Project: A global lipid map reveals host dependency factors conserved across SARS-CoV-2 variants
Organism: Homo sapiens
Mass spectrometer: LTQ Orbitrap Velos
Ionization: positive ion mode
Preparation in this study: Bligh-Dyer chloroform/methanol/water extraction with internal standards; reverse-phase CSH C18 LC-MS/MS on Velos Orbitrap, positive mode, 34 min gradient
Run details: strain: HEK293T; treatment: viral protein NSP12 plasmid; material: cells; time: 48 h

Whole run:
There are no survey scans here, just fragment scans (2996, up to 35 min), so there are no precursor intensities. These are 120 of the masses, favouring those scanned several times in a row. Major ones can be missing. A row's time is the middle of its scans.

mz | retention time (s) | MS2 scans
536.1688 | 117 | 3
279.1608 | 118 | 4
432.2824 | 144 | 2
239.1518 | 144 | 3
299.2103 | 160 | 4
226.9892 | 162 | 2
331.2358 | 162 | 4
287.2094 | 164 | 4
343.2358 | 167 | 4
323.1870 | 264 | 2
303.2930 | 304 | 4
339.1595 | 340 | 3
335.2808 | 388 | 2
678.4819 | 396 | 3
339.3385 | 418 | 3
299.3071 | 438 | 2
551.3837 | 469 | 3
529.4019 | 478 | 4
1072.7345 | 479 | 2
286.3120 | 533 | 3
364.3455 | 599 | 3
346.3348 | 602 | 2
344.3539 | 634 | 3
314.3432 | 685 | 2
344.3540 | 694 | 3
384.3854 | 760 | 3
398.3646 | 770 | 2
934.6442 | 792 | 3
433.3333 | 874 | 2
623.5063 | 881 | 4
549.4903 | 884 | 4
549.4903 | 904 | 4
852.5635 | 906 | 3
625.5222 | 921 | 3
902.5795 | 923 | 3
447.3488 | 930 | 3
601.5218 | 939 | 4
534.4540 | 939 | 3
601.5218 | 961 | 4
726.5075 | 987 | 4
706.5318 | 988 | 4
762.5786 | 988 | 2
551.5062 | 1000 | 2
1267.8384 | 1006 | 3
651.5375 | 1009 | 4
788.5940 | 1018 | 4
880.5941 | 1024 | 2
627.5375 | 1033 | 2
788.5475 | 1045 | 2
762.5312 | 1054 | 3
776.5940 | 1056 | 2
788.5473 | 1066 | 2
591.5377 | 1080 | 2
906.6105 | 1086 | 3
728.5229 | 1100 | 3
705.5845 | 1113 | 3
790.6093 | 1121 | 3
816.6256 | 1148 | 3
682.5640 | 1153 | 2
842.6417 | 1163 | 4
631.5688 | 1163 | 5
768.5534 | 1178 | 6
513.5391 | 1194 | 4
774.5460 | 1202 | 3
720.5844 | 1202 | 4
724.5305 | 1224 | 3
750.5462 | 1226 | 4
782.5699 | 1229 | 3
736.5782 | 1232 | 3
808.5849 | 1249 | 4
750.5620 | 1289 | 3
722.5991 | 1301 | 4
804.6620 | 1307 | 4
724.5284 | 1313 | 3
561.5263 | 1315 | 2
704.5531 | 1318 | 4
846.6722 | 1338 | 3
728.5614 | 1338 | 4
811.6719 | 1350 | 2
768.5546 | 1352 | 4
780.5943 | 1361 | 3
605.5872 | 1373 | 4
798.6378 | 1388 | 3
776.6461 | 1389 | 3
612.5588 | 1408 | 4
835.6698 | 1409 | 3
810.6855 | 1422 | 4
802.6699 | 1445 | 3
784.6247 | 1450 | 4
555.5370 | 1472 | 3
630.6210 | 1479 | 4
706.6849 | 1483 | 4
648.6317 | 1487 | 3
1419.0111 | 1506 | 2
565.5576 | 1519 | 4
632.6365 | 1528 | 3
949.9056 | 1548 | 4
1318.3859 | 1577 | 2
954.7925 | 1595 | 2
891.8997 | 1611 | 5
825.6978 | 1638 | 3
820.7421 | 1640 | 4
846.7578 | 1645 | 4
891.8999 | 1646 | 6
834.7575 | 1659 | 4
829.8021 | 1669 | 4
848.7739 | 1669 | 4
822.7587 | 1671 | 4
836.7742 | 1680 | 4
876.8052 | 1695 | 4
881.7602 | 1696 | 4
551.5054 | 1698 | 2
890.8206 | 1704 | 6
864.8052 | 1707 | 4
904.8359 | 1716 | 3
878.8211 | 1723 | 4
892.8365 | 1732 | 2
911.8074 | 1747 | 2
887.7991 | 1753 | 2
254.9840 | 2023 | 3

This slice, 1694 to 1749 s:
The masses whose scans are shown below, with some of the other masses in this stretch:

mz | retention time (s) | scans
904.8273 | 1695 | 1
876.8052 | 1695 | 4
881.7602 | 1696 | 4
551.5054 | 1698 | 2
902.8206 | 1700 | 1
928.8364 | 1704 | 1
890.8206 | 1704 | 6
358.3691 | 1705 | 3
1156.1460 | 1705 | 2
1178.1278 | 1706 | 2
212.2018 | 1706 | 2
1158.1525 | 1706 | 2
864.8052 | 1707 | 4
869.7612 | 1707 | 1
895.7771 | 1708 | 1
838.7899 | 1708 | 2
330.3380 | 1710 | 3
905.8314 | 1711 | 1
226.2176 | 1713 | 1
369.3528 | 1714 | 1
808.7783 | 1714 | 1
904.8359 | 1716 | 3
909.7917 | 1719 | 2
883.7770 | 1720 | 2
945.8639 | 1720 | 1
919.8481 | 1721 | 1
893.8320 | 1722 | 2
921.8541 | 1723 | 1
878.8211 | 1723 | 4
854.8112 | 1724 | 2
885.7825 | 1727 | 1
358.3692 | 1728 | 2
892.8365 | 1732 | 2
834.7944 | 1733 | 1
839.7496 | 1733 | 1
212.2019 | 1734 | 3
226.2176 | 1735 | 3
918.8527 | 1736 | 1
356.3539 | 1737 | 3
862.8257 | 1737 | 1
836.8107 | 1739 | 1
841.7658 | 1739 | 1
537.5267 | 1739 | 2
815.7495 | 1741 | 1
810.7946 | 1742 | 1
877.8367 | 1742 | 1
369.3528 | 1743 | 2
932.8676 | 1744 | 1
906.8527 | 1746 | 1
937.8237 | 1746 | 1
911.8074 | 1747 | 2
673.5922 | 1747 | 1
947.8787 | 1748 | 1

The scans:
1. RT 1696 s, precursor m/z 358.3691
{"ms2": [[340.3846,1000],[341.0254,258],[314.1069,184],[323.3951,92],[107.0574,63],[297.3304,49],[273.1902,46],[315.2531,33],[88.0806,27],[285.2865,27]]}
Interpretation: Best ion formula, uncertain: C22H48NO2+. Much of the strong signal is not assigned to this ion.

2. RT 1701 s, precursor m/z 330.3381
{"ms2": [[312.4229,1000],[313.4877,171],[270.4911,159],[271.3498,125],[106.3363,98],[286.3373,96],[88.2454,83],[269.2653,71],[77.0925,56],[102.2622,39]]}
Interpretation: Ion formula C20H44NO2+; adduct and structure open. Much of the strong signal is not assigned to this ion.

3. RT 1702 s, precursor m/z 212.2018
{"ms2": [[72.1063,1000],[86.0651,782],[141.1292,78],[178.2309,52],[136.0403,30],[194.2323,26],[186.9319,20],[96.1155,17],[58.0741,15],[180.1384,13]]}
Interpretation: Best ion formula, uncertain: C13H26NO+. A better scan would help confirm this. Much of the strong signal is not assigned to this ion.

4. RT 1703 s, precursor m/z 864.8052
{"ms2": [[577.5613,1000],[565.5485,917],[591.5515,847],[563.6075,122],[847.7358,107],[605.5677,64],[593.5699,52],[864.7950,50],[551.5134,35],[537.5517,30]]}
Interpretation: Ion formula C54H106NO6+; adduct and structure open. A better scan would help confirm this.

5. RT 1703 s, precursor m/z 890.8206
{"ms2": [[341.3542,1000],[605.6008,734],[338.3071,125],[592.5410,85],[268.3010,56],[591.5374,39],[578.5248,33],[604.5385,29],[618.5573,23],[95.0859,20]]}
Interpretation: Ion formula C56H108NO6+; adduct and structure open.

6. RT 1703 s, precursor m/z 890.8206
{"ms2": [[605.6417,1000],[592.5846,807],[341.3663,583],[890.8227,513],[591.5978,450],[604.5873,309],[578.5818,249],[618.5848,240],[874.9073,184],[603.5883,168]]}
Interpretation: Best ion formula, uncertain: C56H108NO6+.

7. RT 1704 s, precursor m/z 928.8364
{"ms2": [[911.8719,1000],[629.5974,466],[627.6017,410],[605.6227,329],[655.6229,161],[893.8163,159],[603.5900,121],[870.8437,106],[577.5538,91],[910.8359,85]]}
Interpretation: Ion formula C59H110NO6+; adduct and structure open. A better scan would help confirm this.

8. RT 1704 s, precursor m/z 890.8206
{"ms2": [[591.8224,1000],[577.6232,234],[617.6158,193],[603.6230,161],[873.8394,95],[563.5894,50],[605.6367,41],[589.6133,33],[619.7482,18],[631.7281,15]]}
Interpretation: Best ion formula, uncertain: C56H108NO6+.

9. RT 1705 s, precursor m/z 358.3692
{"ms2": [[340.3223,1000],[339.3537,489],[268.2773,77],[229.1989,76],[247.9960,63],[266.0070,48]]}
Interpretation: Best ion formula, uncertain: C22H48NO2+.

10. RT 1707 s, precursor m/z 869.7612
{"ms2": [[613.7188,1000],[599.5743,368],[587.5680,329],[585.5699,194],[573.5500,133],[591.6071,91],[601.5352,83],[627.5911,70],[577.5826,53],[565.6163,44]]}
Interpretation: Best ion formula, uncertain: C56H101O6+. A better scan would help confirm this.

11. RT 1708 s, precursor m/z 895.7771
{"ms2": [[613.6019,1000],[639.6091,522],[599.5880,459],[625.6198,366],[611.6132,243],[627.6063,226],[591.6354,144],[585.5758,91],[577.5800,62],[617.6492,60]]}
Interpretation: Ion formula C56H104NaO6+; adduct and structure open. A better scan would help confirm this.

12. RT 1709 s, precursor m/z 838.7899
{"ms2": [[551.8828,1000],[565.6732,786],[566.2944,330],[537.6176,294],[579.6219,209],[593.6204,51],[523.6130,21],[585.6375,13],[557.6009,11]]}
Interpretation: Best ion formula, uncertain: C52H104NO6+. Much of the strong signal is not assigned to this ion.

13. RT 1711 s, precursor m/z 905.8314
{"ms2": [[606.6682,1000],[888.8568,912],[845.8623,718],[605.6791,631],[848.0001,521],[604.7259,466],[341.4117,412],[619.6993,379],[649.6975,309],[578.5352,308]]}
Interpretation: Best ion formula, uncertain: C56H109N2O6+. Another ion of the same compound would help confirm this.

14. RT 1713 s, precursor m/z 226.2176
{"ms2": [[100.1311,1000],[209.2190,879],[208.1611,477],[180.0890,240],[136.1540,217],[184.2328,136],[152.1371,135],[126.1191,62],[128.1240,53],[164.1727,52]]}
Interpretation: Best ion formula, uncertain: C14H28NO+. A better scan would help confirm this. Much of the strong signal is not assigned to this ion.

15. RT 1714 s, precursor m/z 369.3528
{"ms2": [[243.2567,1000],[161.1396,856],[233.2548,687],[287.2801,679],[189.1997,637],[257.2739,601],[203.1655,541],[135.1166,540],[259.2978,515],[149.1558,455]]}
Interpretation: Ion formula C27H45+; adduct and structure open. A better scan would help confirm this. Much of the strong signal is not assigned to this ion.

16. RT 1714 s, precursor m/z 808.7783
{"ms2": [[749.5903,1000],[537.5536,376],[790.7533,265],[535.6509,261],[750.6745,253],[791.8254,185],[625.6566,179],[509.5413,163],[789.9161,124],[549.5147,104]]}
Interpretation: Best ion formula, uncertain: C51H102NO5+. A better scan would help confirm this. Much of the strong signal is not assigned to this ion.

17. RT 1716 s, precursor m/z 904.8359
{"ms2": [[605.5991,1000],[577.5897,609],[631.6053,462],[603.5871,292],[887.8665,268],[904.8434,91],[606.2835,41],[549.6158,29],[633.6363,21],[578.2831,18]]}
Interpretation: Best ion formula, uncertain: C57H110NO6+. A better scan would help confirm this.

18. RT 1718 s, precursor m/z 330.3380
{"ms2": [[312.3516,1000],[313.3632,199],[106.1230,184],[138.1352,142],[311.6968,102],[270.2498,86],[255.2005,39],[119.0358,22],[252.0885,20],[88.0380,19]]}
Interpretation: Best ion formula, uncertain: C20H44NO2+. Much of the strong signal is not assigned to this ion.

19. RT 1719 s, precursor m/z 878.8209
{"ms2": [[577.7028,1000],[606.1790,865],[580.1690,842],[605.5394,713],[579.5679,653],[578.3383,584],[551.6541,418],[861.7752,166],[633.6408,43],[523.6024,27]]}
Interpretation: Best ion formula, uncertain: C55H108NO6+.

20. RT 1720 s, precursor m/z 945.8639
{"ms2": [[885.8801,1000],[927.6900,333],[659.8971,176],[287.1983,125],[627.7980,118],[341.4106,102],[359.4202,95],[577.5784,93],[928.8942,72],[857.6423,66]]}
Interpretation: Best ion formula, uncertain: C59H113N2O6+. Another ion of the same compound would help confirm this.
Peak formulas, by exact mass: 287.1983 C14H27N2O4+

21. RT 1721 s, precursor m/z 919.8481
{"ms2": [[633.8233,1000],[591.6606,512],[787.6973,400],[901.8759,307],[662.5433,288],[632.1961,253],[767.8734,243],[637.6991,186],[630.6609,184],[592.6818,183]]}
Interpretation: Best ion formula, uncertain: C57H111N2O6+. Another ion of the same compound would help confirm this.

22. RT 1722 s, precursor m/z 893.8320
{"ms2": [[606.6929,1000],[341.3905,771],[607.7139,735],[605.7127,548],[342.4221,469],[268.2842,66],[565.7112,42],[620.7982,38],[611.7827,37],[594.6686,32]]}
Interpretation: Best ion formula, uncertain: C55H109N2O6+. Another ion of the same compound would help confirm this.
Peak formulas, by exact mass: 341.3905 C22H49N2+; 606.6929 C42H88N+

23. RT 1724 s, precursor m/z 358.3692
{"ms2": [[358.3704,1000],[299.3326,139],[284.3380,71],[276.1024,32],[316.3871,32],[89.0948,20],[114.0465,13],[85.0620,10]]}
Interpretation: Best ion formula, uncertain: C22H48NO2+.

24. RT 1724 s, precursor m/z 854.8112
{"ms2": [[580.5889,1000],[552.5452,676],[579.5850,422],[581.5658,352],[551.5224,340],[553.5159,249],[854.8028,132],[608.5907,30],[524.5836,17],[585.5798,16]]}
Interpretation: Best ion formula, uncertain: C53H106NO6+. The selected precursor is its M+2 isotope peak.

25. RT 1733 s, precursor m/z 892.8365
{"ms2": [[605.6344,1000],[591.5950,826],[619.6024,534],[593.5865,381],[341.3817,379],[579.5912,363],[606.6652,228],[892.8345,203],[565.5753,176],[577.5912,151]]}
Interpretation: Best ion formula, uncertain: C56H110NO6+. A better scan would help confirm this.

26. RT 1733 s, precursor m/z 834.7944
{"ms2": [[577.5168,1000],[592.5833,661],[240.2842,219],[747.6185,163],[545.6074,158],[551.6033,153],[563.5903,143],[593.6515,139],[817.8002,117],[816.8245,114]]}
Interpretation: Best ion formula, uncertain: C53H104NO5+.

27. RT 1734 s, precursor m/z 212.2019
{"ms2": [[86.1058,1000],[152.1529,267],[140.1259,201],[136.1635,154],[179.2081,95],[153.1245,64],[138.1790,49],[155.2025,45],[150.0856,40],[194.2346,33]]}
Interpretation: Ion formula C13H26NO+; adduct and structure open. A better scan would help confirm this. Much of the strong signal is not assigned to this ion.

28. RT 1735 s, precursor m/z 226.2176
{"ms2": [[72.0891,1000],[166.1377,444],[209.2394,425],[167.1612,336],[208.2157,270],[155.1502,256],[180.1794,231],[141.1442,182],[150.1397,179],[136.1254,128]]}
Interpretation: Best ion formula, uncertain: C14H28NO+. A better scan would help confirm this. Much of the strong signal is not assigned to this ion.

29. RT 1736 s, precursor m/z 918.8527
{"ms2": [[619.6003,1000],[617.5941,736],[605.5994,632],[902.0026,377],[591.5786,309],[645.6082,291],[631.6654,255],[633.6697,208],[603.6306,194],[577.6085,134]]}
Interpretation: Best ion formula, uncertain: C58H112NO6+.

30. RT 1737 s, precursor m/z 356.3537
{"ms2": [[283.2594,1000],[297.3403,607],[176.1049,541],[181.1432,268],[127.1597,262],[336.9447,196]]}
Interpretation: Best ion formula, uncertain: C22H46NO2+. Much of the strong signal is not assigned to this ion.

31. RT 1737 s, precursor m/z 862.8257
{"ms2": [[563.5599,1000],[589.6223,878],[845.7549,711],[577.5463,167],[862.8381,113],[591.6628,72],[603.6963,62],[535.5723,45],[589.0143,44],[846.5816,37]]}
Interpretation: Best ion formula, uncertain: C55H108NO5+. A better scan would help confirm this.

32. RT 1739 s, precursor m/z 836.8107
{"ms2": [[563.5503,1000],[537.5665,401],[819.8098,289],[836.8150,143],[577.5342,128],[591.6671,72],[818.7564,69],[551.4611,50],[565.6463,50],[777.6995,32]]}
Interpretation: Best ion formula, uncertain: C53H106NO5+.

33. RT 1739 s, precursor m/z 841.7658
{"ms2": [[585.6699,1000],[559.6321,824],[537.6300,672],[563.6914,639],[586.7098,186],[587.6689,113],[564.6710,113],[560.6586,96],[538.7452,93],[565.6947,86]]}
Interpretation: Best ion formula, uncertain: C53H102NaO5+. Another ion of the same compound would help confirm this.

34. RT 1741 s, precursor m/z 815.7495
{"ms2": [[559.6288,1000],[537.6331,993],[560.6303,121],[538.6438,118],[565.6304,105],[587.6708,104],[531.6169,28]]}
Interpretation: Best ion formula, uncertain: C51H100NaO5+. Another ion of the same compound would help confirm this.

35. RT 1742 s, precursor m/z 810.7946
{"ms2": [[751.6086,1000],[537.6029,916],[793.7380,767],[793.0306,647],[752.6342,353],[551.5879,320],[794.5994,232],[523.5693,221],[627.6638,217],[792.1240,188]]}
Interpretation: Best ion formula, uncertain: C51H104NO5+.

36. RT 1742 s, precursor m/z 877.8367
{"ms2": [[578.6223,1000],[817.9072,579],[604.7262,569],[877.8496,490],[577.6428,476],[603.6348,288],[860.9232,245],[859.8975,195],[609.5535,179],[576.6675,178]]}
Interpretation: Best ion formula, uncertain: C55H109N2O5+. A better scan would help confirm this.

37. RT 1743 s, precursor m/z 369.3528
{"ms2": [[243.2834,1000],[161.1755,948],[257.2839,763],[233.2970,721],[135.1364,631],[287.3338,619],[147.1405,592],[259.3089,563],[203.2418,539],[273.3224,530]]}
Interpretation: Ion formula C27H45+; adduct and structure open. A better scan would help confirm this. Much of the strong signal is not assigned to this ion.

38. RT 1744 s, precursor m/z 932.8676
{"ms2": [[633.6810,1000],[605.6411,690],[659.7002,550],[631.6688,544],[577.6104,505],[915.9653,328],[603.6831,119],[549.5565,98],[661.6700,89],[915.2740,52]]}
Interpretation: Best ion formula, uncertain: C59H114NO6+.

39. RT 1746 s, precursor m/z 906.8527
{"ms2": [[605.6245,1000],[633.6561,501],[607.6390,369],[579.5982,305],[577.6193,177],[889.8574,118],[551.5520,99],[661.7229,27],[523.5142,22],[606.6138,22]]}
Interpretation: Best ion formula, uncertain: C57H112NO6+. A better scan would help confirm this.
Peak formulas, by exact mass: 605.6245 C41H81O2+; 633.6561 C43H85O2+

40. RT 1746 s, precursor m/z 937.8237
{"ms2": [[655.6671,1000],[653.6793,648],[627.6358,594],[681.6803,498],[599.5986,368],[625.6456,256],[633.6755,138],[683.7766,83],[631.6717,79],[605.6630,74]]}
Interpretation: Ion formula C59H110NaO6+; adduct and structure open. A better scan would help confirm this.

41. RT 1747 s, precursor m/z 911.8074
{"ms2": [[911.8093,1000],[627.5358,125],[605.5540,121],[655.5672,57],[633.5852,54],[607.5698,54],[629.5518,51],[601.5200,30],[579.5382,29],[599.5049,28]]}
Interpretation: C57H108NaO6+; most likely C57H108O6 as [M+Na]+. No structure assigned. Likely class: Glycerolipids.
Peak formulas, by exact mass: 579.5382 C37H71O4+; 599.5049 C37H68NaO4+; 605.5540 C39H73O4+; 607.5698 C39H75O4+; 627.5358 C39H72NaO4+; 633.5852 C41H77O4+; 655.5672 C41H76NaO4+; 911.8093 C57H108NaO6+ precursor

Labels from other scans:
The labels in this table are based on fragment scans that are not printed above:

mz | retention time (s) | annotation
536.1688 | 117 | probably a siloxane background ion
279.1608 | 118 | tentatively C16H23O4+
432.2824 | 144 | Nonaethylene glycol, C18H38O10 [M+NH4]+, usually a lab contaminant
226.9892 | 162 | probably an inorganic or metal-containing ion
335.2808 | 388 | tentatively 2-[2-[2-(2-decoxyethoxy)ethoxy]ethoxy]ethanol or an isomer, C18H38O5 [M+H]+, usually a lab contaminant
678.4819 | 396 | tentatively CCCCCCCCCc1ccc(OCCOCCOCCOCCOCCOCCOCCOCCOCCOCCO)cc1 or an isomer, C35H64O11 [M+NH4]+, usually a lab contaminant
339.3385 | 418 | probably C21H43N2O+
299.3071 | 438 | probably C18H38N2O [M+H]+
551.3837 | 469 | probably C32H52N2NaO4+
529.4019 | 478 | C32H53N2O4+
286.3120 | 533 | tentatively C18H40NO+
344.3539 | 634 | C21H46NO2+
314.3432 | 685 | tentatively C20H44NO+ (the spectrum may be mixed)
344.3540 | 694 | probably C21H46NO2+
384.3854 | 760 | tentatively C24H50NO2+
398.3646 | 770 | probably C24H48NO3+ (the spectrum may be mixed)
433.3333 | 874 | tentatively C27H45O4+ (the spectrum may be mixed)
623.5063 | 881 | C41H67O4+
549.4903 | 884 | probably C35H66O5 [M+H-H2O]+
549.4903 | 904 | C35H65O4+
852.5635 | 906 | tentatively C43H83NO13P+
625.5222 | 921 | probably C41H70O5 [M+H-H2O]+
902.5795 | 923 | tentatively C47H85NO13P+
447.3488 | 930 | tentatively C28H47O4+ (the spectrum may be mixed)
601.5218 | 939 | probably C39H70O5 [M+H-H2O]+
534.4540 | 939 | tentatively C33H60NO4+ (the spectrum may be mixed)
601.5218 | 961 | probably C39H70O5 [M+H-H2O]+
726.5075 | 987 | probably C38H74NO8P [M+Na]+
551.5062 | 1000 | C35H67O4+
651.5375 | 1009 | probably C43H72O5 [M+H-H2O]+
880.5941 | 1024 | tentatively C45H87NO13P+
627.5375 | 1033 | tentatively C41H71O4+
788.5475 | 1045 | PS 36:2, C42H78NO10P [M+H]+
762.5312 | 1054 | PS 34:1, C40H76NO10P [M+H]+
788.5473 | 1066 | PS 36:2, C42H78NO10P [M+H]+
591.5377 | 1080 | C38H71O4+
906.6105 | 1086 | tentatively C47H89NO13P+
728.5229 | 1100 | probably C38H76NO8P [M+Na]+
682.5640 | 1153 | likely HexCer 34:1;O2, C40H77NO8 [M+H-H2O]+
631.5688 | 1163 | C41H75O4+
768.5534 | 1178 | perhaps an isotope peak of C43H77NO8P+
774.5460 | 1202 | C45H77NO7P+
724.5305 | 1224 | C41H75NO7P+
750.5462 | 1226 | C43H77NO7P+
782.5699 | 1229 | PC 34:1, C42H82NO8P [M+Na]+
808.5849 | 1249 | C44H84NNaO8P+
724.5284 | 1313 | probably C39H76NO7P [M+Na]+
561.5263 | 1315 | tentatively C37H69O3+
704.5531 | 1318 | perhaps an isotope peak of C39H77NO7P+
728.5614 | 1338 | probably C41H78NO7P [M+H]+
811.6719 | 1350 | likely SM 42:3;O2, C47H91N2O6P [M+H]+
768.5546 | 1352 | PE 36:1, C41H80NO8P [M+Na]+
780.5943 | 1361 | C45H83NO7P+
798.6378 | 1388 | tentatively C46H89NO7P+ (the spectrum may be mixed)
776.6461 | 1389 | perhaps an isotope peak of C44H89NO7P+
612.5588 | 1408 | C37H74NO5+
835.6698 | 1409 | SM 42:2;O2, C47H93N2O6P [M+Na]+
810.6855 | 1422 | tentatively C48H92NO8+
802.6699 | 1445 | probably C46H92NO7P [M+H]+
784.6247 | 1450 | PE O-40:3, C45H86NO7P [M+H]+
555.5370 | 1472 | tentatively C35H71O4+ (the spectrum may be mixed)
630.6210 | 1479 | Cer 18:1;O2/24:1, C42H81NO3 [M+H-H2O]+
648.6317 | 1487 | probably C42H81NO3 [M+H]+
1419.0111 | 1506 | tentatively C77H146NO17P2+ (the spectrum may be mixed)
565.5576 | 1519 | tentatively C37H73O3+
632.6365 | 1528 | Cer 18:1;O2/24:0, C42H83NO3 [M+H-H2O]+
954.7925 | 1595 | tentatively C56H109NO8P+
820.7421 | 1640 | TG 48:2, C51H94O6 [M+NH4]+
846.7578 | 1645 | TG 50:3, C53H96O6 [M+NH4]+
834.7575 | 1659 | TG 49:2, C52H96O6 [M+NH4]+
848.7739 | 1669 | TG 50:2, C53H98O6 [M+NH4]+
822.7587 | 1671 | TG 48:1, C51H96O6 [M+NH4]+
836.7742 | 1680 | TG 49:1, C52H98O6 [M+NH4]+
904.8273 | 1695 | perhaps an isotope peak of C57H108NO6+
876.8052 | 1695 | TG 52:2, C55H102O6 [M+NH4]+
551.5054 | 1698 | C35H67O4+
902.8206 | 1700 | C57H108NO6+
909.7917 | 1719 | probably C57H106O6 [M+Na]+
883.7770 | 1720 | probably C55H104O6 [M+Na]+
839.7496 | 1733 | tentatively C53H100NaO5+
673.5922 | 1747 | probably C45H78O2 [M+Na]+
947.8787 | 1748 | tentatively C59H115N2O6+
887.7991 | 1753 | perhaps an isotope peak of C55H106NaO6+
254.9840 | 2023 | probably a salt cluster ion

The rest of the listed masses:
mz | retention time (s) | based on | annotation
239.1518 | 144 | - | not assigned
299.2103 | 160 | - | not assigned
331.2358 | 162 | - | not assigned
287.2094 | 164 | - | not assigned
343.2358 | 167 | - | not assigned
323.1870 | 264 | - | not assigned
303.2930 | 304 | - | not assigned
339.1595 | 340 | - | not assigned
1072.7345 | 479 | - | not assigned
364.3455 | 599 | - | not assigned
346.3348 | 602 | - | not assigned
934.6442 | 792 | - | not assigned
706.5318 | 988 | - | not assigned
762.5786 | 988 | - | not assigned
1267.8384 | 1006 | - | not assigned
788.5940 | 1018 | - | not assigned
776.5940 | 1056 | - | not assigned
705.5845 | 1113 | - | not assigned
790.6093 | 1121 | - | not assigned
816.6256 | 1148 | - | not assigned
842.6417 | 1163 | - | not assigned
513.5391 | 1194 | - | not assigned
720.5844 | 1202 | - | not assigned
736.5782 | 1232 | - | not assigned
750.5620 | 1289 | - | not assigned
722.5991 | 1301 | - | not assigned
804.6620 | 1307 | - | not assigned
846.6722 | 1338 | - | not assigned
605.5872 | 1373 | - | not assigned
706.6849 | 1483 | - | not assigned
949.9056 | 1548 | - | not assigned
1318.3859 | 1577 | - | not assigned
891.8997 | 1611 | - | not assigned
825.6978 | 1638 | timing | probably [M+Na]+ of the molecule that gives 820.7421 (TG 48:2)
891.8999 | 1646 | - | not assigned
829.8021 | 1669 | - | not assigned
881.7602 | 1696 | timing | probably [M+Na]+ of the molecule that gives 876.8052 (TG 52:2)
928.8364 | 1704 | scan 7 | probably C59H110NO6+
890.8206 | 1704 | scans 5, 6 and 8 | probably C56H108NO6+
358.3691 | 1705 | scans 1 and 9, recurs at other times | tentatively C22H48NO2+ (the spectrum may be mixed) (perhaps background, or a peak's tail)
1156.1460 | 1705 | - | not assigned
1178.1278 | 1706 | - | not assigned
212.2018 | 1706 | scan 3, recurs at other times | tentatively C13H26NO+ (the spectrum may be mixed) (perhaps background, or a peak's tail)
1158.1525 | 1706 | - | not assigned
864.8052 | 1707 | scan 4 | probably C54H106NO6+
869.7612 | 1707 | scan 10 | tentatively C56H101O6+
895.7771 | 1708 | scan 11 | probably C56H104NaO6+
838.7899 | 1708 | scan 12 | tentatively C52H104NO6+ (the spectrum may be mixed)
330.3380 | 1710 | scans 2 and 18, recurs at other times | probably C20H44NO2+ (the spectrum may be mixed) (perhaps background, or a peak's tail)
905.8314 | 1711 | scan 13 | tentatively C56H109N2O6+
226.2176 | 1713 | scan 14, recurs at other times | tentatively C14H28NO+ (the spectrum may be mixed) (perhaps background, or a peak's tail)
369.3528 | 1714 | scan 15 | probably C27H45+ (the spectrum may be mixed)
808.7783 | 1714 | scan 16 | tentatively C51H102NO5+ (the spectrum may be mixed)
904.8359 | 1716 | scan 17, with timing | probably [M+NH4]+ of the molecule that gives 909.7917 (C57H106O6)
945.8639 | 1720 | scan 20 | tentatively C59H113N2O6+
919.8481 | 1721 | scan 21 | tentatively C57H111N2O6+
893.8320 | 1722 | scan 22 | tentatively C55H109N2O6+
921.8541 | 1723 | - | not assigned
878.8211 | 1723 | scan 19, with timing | probably [M+NH4]+ of the molecule that gives 883.7770 (C55H104O6)
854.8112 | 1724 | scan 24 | perhaps an isotope peak of C53H106NO6+
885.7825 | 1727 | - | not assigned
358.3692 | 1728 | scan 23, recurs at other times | tentatively C22H48NO2+ (perhaps background, or a peak's tail)
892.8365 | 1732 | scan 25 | tentatively C56H110NO6+
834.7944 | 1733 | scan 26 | tentatively C53H104NO5+
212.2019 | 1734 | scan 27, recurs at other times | probably C13H26NO+ (the spectrum may be mixed) (perhaps background, or a peak's tail)
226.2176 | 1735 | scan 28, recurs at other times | tentatively C14H28NO+ (the spectrum may be mixed) (perhaps background, or a peak's tail)
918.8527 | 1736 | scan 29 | tentatively C58H112NO6+
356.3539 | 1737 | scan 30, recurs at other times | tentatively C22H46NO2+ (the spectrum may be mixed) (perhaps background, or a peak's tail)
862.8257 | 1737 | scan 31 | tentatively C55H108NO5+
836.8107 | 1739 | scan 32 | tentatively C53H106NO5+
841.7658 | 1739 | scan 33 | tentatively C53H102NaO5+
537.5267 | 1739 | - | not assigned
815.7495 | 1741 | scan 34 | tentatively C51H100NaO5+
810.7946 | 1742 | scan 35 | tentatively C51H104NO5+
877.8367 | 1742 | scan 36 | tentatively C55H109N2O5+
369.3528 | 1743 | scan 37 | probably C27H45+ (the spectrum may be mixed)
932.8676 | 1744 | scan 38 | tentatively C59H114NO6+
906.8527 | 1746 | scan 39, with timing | probably [M+NH4]+ of the molecule that gives 911.8074 (C57H108O6)
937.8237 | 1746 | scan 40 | probably C59H110NaO6+
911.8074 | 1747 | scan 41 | probably C57H108O6 [M+Na]+

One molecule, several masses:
- At 1640 s, 2 masses probably come from one molecule, TG 48:2 (C51H94O6): 820.7421 [M+NH4]+ and 825.6978 [M+Na]+.
- At 1695 s, 2 masses probably come from one molecule, TG 52:2 (C55H102O6): 876.8052 [M+NH4]+ and 881.7602 [M+Na]+.
- At 1719 s, 2 masses probably come from one molecule, C57H106O6: 909.7917 [M+Na]+ and 904.8359 [M+NH4]+.
- At 1720 s, 2 masses probably come from one molecule, C55H104O6: 883.7770 [M+Na]+ and 878.8211 [M+NH4]+.
- At 1747 s, 2 masses probably come from one molecule, C57H108O6: 911.8074 [M+Na]+ and 906.8527 [M+NH4]+.